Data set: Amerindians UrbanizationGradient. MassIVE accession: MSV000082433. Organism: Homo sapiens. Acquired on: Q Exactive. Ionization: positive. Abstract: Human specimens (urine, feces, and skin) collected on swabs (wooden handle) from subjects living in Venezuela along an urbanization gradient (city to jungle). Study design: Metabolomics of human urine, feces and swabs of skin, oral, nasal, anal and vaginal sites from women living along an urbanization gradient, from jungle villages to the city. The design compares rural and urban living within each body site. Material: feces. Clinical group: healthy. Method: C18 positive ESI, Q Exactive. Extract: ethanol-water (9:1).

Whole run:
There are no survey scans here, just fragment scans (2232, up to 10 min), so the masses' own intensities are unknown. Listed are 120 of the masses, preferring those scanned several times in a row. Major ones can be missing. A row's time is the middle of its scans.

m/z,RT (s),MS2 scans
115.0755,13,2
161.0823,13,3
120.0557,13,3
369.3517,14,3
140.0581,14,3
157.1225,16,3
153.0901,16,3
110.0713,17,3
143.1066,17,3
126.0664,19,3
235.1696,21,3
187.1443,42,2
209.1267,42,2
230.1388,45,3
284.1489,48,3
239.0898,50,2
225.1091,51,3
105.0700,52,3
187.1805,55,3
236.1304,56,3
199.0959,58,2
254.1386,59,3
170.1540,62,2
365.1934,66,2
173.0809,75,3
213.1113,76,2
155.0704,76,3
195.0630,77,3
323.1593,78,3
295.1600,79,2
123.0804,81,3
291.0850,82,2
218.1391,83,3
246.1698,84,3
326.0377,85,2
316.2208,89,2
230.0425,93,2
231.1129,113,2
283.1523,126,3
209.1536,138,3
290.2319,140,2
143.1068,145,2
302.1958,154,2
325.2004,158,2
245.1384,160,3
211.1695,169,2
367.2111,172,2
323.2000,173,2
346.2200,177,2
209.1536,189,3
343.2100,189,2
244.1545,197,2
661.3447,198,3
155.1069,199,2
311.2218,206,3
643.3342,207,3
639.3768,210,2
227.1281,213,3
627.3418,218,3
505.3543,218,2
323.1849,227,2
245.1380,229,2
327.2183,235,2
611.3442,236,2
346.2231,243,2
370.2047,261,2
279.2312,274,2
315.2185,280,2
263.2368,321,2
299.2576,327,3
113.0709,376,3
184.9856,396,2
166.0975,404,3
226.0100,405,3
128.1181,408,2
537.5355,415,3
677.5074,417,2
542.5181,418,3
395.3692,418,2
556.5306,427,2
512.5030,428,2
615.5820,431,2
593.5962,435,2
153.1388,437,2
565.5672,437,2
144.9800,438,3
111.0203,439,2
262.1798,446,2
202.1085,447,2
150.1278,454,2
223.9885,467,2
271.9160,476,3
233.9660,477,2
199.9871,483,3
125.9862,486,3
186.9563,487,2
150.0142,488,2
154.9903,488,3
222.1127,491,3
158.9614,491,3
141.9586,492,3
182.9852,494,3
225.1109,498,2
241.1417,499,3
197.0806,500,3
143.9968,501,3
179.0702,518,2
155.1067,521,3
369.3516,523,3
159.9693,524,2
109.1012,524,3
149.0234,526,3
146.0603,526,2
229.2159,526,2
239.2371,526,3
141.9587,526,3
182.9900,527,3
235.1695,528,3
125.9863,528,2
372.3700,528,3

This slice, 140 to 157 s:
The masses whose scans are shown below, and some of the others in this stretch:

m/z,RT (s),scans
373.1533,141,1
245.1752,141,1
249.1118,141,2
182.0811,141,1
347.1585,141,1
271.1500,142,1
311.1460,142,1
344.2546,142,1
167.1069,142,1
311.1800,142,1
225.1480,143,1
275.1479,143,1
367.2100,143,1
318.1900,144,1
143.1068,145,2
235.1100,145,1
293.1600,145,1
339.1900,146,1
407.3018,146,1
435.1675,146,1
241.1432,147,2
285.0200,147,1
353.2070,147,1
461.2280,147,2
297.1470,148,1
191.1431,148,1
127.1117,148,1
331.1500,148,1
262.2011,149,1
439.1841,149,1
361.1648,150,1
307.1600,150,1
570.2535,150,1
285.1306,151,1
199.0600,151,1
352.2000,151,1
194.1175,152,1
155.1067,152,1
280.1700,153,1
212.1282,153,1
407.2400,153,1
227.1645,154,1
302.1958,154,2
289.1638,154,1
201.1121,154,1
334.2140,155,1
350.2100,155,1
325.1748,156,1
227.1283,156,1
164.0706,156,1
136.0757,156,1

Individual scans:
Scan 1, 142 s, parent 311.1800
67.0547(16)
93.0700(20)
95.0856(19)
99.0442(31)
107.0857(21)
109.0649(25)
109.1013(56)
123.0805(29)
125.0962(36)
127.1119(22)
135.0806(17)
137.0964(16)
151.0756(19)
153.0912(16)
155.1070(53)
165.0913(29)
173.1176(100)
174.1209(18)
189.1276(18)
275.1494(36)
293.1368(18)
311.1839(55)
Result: Small ions: 109.1013 C8H13+, 107.0857 C8H11+, 95.0856 C7H11+, 93.0700 C7H9+, 67.0547 C5H7+. Tentative formulas, best first: C12H27N2O7+ 0.08.

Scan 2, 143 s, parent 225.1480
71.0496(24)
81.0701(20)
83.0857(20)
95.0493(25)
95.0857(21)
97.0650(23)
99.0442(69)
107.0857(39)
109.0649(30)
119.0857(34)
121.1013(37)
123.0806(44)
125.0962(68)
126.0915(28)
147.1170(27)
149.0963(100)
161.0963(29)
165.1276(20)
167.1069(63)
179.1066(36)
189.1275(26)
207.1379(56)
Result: Mass differences fit H2O to 207.1379, 2 H2O to 189.1275, C2H6O to 179.1066, C2H4O2 to 165.1276. Small ions: 147.1170 C11H15+, 119.0857 C9H11+, 107.0857 C8H11+, 95.0857 C7H11+, 83.0857 C6H11+, 81.0701 C6H9+, 71.0496 C4H7O+.

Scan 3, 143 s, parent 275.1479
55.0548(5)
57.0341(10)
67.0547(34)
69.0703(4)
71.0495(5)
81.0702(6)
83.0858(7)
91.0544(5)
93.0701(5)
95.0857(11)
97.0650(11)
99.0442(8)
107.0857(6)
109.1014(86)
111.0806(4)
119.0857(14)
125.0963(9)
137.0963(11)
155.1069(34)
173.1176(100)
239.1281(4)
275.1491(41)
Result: Best ion formula, uncertain: C13H23O6+. Estimated probability 0.88.
Peaks: 275.1491 precursor; 239.1281 C13H19O4+; 173.1176 C9H17O3+; 155.1069 C9H15O2+; 137.0963 C9H13O+; 125.0963 C8H13O+; 119.0857 C9H11+; 111.0806 C7H11O+; 109.1014 C8H13+; 107.0857 C8H11+; 99.0442 C5H7O2+; 97.0650 C6H9O+; 95.0857 C7H11+; 93.0701 C7H9+; 91.0544 C7H7+; 83.0858 C6H11+; 81.0702 C6H9+; 71.0495 C4H7O+; 69.0703 C5H9+; 67.0547 C5H7+; 57.0341 C3H5O+; 55.0548 C4H7+

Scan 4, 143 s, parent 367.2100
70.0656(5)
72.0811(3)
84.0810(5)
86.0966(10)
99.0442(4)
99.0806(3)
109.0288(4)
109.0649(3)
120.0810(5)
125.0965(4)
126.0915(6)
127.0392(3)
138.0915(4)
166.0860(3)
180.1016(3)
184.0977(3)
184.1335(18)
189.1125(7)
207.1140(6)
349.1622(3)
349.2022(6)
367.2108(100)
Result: Small ions: 120.0810 C8H10N+, 86.0966 C5H12N+, 84.0810 C5H10N+, 72.0811 C4H10N+, 70.0656 C4H8N+.

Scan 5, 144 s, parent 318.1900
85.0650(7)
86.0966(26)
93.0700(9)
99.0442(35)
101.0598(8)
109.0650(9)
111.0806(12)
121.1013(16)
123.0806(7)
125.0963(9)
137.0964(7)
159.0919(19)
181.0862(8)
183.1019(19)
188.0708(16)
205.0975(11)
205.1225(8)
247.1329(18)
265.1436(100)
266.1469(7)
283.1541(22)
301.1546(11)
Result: Best ion formula, uncertain: C15H28NO6+. This scan alone may not settle the call. Estimated probability 0.83.
Peaks: 283.1541 C15H23O5+; 265.1436 C15H21O4+; 247.1329 C15H19O3+; 205.1225 C13H17O2+; 183.1019 C10H15O3+; 137.0964 C9H13O+; 125.0963 C8H13O+; 123.0806 C8H11O+; 111.0806 C7H11O+; 109.0650 C7H9O+; 101.0598 C5H9O2+; 99.0442 C5H7O2+; 93.0700 C7H9+; 85.0650 C5H9O+

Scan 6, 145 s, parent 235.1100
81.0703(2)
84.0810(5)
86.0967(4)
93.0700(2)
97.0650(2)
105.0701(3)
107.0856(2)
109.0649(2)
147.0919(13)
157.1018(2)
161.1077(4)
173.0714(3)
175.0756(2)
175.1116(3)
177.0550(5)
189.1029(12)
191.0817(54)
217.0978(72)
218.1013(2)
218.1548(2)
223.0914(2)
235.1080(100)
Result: Likely formula C12H14N2O3 ([M+H]+, ion C12H15N2O3+). Estimated probability 0.83.
Peaks: 235.1080 precursor; 217.0978 C12H13N2O2+; 191.0817 C10H11N2O2+; 189.1029 C11H13N2O+; 177.0550 C10H9O3+; 173.0714 C10H9N2O+; 161.1077 C10H13N2+; 147.0919 C9H11N2+; 84.0810 C5H10N+

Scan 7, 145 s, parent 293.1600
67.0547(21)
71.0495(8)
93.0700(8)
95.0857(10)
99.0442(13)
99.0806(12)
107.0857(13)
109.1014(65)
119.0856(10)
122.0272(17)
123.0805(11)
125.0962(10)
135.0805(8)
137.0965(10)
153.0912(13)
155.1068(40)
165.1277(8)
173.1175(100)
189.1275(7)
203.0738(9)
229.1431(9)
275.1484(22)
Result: A weak lead: MG 10:1;O3, C13H24O7, [M+H]+. Estimated probability 0.72.
Peaks: 275.1484 C13H23O6+; 229.1431 C12H21O4+; 173.1175 C9H17O3+; 165.1277 C11H17O+; 155.1068 C9H15O2+; 153.0912 C9H13O2+; 137.0965 C9H13O+; 135.0805 C9H11O+; 125.0962 C8H13O+; 123.0805 C8H11O+; 119.0856 C9H11+; 109.1014 C8H13+; 107.0857 C8H11+; 99.0806 C6H11O+; 99.0442 C5H7O2+; 95.0857 C7H11+; 93.0700 C7H9+; 71.0495 C4H7O+; 67.0547 C5H7+

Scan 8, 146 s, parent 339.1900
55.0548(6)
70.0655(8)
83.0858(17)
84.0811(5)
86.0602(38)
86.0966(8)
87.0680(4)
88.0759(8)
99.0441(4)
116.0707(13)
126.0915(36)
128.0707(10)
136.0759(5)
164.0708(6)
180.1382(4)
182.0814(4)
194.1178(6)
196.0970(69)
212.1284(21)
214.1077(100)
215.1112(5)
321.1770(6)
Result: Best ion formula, uncertain: C17H27N2O5+. Another ion of the same compound would help confirm this. Estimated probability 0.51.
Peaks: 214.1077 C10H16NO4+; 212.1284 C11H18NO3+; 196.0970 C10H14NO3+; 194.1178 C11H16NO2+; 182.0814 C9H12NO3+; 180.1382 C11H18NO+; 164.0708 C9H10NO2+; 136.0759 C8H10NO+; 128.0707 C6H10NO2+; 126.0915 C7H12NO+; 116.0707 C5H10NO2+; 99.0441 C5H7O2+; 88.0759 C4H10NO+; 86.0966 C5H12N+; 86.0602 C4H8NO+; 84.0811 C5H10N+; 83.0858 C6H11+; 70.0655 C4H8N+; 55.0548 C4H7+

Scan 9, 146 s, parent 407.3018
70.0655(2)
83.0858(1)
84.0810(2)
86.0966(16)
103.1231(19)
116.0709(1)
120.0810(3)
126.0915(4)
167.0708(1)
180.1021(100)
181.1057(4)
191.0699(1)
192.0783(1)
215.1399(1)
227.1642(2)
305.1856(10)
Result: Small ions: 103.1231 C5H15N2+, 86.0966 C5H12N+. Tentative formulas, best first: C22H39N4O3+ 0.49.

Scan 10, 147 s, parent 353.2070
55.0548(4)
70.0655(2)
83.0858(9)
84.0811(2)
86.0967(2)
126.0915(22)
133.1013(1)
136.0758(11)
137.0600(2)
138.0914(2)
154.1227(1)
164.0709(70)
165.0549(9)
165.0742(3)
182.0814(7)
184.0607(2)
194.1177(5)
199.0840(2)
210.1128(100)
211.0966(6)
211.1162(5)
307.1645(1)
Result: Best ion formula, uncertain: C18H29N2O5+. This scan alone may not settle the call. Estimated probability 0.62.
Peaks: 211.0966 C11H15O4+; 210.1128 C11H16NO3+; 194.1177 C11H16NO2+; 182.0814 C9H12NO3+; 165.0549 C9H9O3+; 164.0709 C9H10NO2+; 136.0758 C8H10NO+; 126.0915 C7H12NO+; 83.0858 C6H11+; 55.0548 C4H7+

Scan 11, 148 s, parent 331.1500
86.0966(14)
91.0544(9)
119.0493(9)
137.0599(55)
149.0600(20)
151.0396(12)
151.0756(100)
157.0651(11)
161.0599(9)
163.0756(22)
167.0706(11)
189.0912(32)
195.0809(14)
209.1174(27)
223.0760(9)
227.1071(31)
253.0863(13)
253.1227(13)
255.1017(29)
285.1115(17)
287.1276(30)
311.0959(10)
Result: Small ions: 91.0544 C7H7+, 86.0966 C5H12N+.

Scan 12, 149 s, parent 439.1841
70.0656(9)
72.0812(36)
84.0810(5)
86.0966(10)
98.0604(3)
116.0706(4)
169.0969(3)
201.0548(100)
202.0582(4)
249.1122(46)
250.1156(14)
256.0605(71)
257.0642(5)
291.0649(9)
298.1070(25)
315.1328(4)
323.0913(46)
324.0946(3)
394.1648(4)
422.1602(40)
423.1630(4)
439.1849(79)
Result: Likely formula C24H26N2O6 ([M+H]+, ion C24H27N2O6+). Estimated probability 0.85.
Peaks: 439.1849 precursor; 422.1602 C24H24NO6+; 323.0913 C19H15O5+; 315.1328 C17H19N2O4+; 298.1070 C17H16NO4+; 291.0649 C18H11O4+; 256.0605 C14H10NO4+; 249.1122 C14H17O4+; 201.0548 C12H9O3+; 86.0966 C5H12N+; 84.0810 C5H10N+; 72.0812 C4H10N+; 70.0656 C4H8N+

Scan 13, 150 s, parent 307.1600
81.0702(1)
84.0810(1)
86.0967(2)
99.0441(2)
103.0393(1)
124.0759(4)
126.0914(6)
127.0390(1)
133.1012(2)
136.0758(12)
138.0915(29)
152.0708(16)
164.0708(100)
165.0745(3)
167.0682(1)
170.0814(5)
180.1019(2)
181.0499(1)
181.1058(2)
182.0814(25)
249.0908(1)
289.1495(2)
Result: Tentative formulas, best first: C11H23N4O6+ 0.40.

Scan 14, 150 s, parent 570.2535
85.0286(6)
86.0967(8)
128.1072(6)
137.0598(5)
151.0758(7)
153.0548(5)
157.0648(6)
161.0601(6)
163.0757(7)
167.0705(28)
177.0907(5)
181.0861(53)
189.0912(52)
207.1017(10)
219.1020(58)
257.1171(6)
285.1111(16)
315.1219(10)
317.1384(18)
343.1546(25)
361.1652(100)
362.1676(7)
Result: Ion formula C27H40NO12+; adduct and structure open. Estimated probability 1.00. Likely class: 2-arylbenzofuran flavonoids.
Peaks: 361.1652 C20H25O6+; 343.1546 C20H23O5+; 317.1384 C18H21O5+; 315.1219 C18H19O5+; 285.1111 C17H17O4+; 257.1171 C16H17O3+; 219.1020 C13H15O3+; 207.1017 C12H15O3+; 189.0912 C12H13O2+; 181.0861 C10H13O3+; 177.0907 C11H13O2+; 167.0705 C9H11O3+; 163.0757 C10H11O2+; 161.0601 C10H9O2+; 157.0648 C11H9O+; 153.0548 C8H9O3+; 151.0758 C9H11O2+; 137.0598 C8H9O2+; 85.0286 C4H5O2+

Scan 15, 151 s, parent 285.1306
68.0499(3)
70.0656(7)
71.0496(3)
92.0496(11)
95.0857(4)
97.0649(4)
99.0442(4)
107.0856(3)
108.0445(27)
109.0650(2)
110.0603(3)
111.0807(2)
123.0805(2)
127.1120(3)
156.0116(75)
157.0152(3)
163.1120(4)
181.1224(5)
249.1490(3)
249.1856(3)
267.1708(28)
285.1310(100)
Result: Best ion formula, uncertain: C12H22NaO6+. Another ion of the same compound would help confirm this. Some main peaks are unassigned, so the spectrum may be mixed.

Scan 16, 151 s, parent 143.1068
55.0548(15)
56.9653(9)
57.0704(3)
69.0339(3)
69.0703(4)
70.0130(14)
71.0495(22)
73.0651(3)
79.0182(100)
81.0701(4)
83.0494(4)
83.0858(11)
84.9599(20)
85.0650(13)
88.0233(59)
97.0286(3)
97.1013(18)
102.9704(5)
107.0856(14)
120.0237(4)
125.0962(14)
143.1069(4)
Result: Likely formula C8H14O2 ([M+H]+, ion C8H15O2+). Some main peaks are unassigned, so the spectrum may be mixed.

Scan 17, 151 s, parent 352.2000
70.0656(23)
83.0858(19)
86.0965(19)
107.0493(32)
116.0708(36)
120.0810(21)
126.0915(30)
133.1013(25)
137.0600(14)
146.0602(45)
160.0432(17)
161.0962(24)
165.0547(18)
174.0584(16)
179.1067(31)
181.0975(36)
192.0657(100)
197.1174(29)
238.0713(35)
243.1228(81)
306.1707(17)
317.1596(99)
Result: Small ions: 133.1013 C10H13+, 120.0810 C8H10N+, 116.0708 C5H10NO2+, 86.0965 C5H12N+, 83.0858 C6H11+, 70.0656 C4H8N+.

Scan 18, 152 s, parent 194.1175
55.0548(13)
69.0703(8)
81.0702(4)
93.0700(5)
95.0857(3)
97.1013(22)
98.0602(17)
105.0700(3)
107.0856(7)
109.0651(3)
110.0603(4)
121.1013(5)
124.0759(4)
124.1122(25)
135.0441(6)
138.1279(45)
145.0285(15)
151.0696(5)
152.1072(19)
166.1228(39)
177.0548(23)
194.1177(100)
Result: Best ion formula, uncertain: C11H16NO2+. Estimated probability 0.74.
Peaks: 194.1177 precursor; 166.1228 C10H16NO+; 152.1072 C9H14NO+; 138.1279 C9H16N+; 135.0441 C8H7O2+; 124.1122 C8H14N+; 124.0759 C7H10NO+; 110.0603 C6H8NO+; 109.0651 C7H9O+; 107.0856 C8H11+; 105.0700 C8H9+; 98.0602 C5H8NO+; 97.1013 C7H13+; 95.0857 C7H11+; 93.0700 C7H9+; 81.0702 C6H9+; 69.0703 C5H9+; 55.0548 C4H7+

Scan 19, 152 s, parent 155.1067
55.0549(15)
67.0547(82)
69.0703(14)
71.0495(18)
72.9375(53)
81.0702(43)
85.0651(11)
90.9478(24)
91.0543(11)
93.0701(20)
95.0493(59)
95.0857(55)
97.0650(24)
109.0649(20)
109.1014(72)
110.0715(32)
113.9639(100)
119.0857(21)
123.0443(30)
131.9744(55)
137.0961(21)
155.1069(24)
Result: Ion formula C9H15O2+; adduct and structure open. Estimated probability 1.00.
Peaks: 155.1069 precursor; 137.0961 C9H13O+; 119.0857 C9H11+; 109.1014 C8H13+; 109.0649 C7H9O+; 97.0650 C6H9O+; 95.0857 C7H11+; 95.0493 C6H7O+; 93.0701 C7H9+; 91.0543 C7H7+; 85.0651 C5H9O+; 81.0702 C6H9+; 71.0495 C4H7O+; 69.0703 C5H9+; 67.0547 C5H7+; 55.0549 C4H7+

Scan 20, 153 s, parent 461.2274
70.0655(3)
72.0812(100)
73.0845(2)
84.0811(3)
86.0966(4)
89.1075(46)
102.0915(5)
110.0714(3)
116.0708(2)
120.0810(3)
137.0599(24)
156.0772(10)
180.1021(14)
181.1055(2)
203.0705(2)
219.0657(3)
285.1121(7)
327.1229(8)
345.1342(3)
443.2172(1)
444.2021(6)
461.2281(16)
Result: Likely formula C24H32N2O7 ([M+H]+, ion C24H33N2O7+). This scan alone may not settle the call. Estimated probability 0.81.
Peaks: 461.2281 precursor; 444.2021 C24H30NO7+; 327.1229 C19H19O5+; 285.1121 C17H17O4+; 180.1021 C10H14NO2+; 137.0599 C8H9O2+; 102.0915 C5H12NO+; 89.1075 C4H13N2+; 86.0966 C5H12N+; 72.0812 C4H10N+

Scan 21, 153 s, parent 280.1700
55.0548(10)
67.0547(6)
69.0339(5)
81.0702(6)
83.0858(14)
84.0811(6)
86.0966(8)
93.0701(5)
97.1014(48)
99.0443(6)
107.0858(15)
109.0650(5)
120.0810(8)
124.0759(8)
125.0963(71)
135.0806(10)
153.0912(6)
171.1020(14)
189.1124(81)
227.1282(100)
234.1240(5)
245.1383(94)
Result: Small ions: 120.0810 C8H10N+, 107.0858 C8H11+, 97.1014 C7H13+, 93.0701 C7H9+, 86.0966 C5H12N+, 84.0811 C5H10N+, 83.0858 C6H11+, 81.0702 C6H9+, 69.0339 C4H5O+, 67.0547 C5H7+, 55.0548 C4H7+.

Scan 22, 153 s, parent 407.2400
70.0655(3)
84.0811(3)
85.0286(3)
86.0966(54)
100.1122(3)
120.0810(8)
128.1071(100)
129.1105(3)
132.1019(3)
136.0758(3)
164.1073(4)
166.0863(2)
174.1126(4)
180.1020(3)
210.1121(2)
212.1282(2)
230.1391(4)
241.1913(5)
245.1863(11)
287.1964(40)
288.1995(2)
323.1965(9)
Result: Mass differences fit C6H10O5 to 245.1863. Small ions: 120.0810 C8H10N+, 86.0966 C5H12N+. Tentative formulas, best first: C18H35N2O8+ 0.12.

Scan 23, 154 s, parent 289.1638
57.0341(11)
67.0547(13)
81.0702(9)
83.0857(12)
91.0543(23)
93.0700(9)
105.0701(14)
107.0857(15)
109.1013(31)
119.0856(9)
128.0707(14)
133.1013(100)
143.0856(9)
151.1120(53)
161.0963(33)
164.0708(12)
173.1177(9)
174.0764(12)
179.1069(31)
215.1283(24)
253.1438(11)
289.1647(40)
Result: A weak lead: MG 11:2;O2, C14H24O6, [M+H]+. Estimated probability 0.55.
Peaks: 289.1647 precursor; 253.1438 C14H21O4+; 215.1283 C11H19O4+; 179.1069 C11H15O2+; 173.1177 C9H17O3+; 161.0963 C11H13O+; 151.1120 C10H15O+; 143.0856 C11H11+; 133.1013 C10H13+; 119.0856 C9H11+; 109.1013 C8H13+; 107.0857 C8H11+; 105.0701 C8H9+; 93.0700 C7H9+; 91.0543 C7H7+; 83.0857 C6H11+; 81.0702 C6H9+; 67.0547 C5H7+; 57.0341 C3H5O+

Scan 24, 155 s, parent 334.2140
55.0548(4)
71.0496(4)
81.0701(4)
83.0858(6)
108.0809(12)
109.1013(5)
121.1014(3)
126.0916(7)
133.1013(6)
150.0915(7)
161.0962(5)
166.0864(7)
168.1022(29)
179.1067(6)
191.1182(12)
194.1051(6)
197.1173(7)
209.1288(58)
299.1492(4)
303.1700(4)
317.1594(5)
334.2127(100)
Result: Small ions: 133.1013 C10H13+, 109.1013 C8H13+, 108.0809 C7H10N+, 83.0858 C6H11+, 81.0701 C6H9+, 71.0496 C4H7O+, 55.0548 C4H7+.

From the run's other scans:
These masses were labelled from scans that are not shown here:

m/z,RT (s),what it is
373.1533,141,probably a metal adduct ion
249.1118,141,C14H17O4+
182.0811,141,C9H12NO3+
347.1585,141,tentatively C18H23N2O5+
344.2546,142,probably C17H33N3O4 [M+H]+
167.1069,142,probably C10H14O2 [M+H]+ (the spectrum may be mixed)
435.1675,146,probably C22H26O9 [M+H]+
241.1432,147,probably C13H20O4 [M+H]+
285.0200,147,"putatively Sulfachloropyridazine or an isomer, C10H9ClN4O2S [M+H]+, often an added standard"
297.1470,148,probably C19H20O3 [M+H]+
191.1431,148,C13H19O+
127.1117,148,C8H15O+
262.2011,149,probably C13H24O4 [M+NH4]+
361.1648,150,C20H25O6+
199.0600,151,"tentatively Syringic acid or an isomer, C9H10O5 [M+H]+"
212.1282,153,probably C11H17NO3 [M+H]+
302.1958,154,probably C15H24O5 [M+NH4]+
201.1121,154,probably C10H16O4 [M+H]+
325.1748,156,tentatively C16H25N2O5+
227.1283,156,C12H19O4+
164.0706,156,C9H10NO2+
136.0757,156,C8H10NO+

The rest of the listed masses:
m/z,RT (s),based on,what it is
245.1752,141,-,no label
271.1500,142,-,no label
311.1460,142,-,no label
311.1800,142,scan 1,no label
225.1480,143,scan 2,no label
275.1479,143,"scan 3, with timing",probably [M+H-H2O]+ of the molecule that gives 293.1600 (tentatively MG 10:1;O3)
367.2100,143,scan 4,no label
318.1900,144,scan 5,tentatively C15H28NO6+
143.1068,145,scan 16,probably C8H14O2 [M+H]+ (the spectrum may be mixed)
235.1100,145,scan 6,probably C12H14N2O3 [M+H]+
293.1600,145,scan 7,"tentatively MG 10:1;O3, C13H24O7 [M+H]+"
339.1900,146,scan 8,tentatively C17H27N2O5+
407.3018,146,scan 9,no label
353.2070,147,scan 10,tentatively C18H29N2O5+
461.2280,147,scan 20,probably C24H32N2O7 [M+H]+
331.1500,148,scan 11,no label
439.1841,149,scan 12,probably C24H26N2O6 [M+H]+
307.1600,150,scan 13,no label
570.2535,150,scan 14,C27H40NO12+
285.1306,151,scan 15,tentatively C12H22NaO6+ (the spectrum may be mixed)
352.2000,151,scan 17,no label
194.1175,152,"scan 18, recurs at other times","tentatively C11H16NO2+ (perhaps background, or a peak's tail)"
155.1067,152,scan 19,C9H15O2+
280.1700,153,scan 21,no label
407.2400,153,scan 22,no label
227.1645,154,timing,probably [M+H-H2O]+ of the molecule that gives 262.2011 (C13H24O4)
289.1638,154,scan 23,"tentatively MG 11:2;O2, C14H24O6 [M+H]+"
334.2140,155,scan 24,no label
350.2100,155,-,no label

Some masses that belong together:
- At 145 s, 2 masses probably come from one molecule, tentatively MG 10:1;O3 (C13H24O7): 293.1600 [M+H]+ and 275.1479 [M+H-H2O]+.
- At 149 s, 2 masses probably come from one molecule, C13H24O4: 262.2011 [M+NH4]+ and 227.1645 [M+H-H2O]+.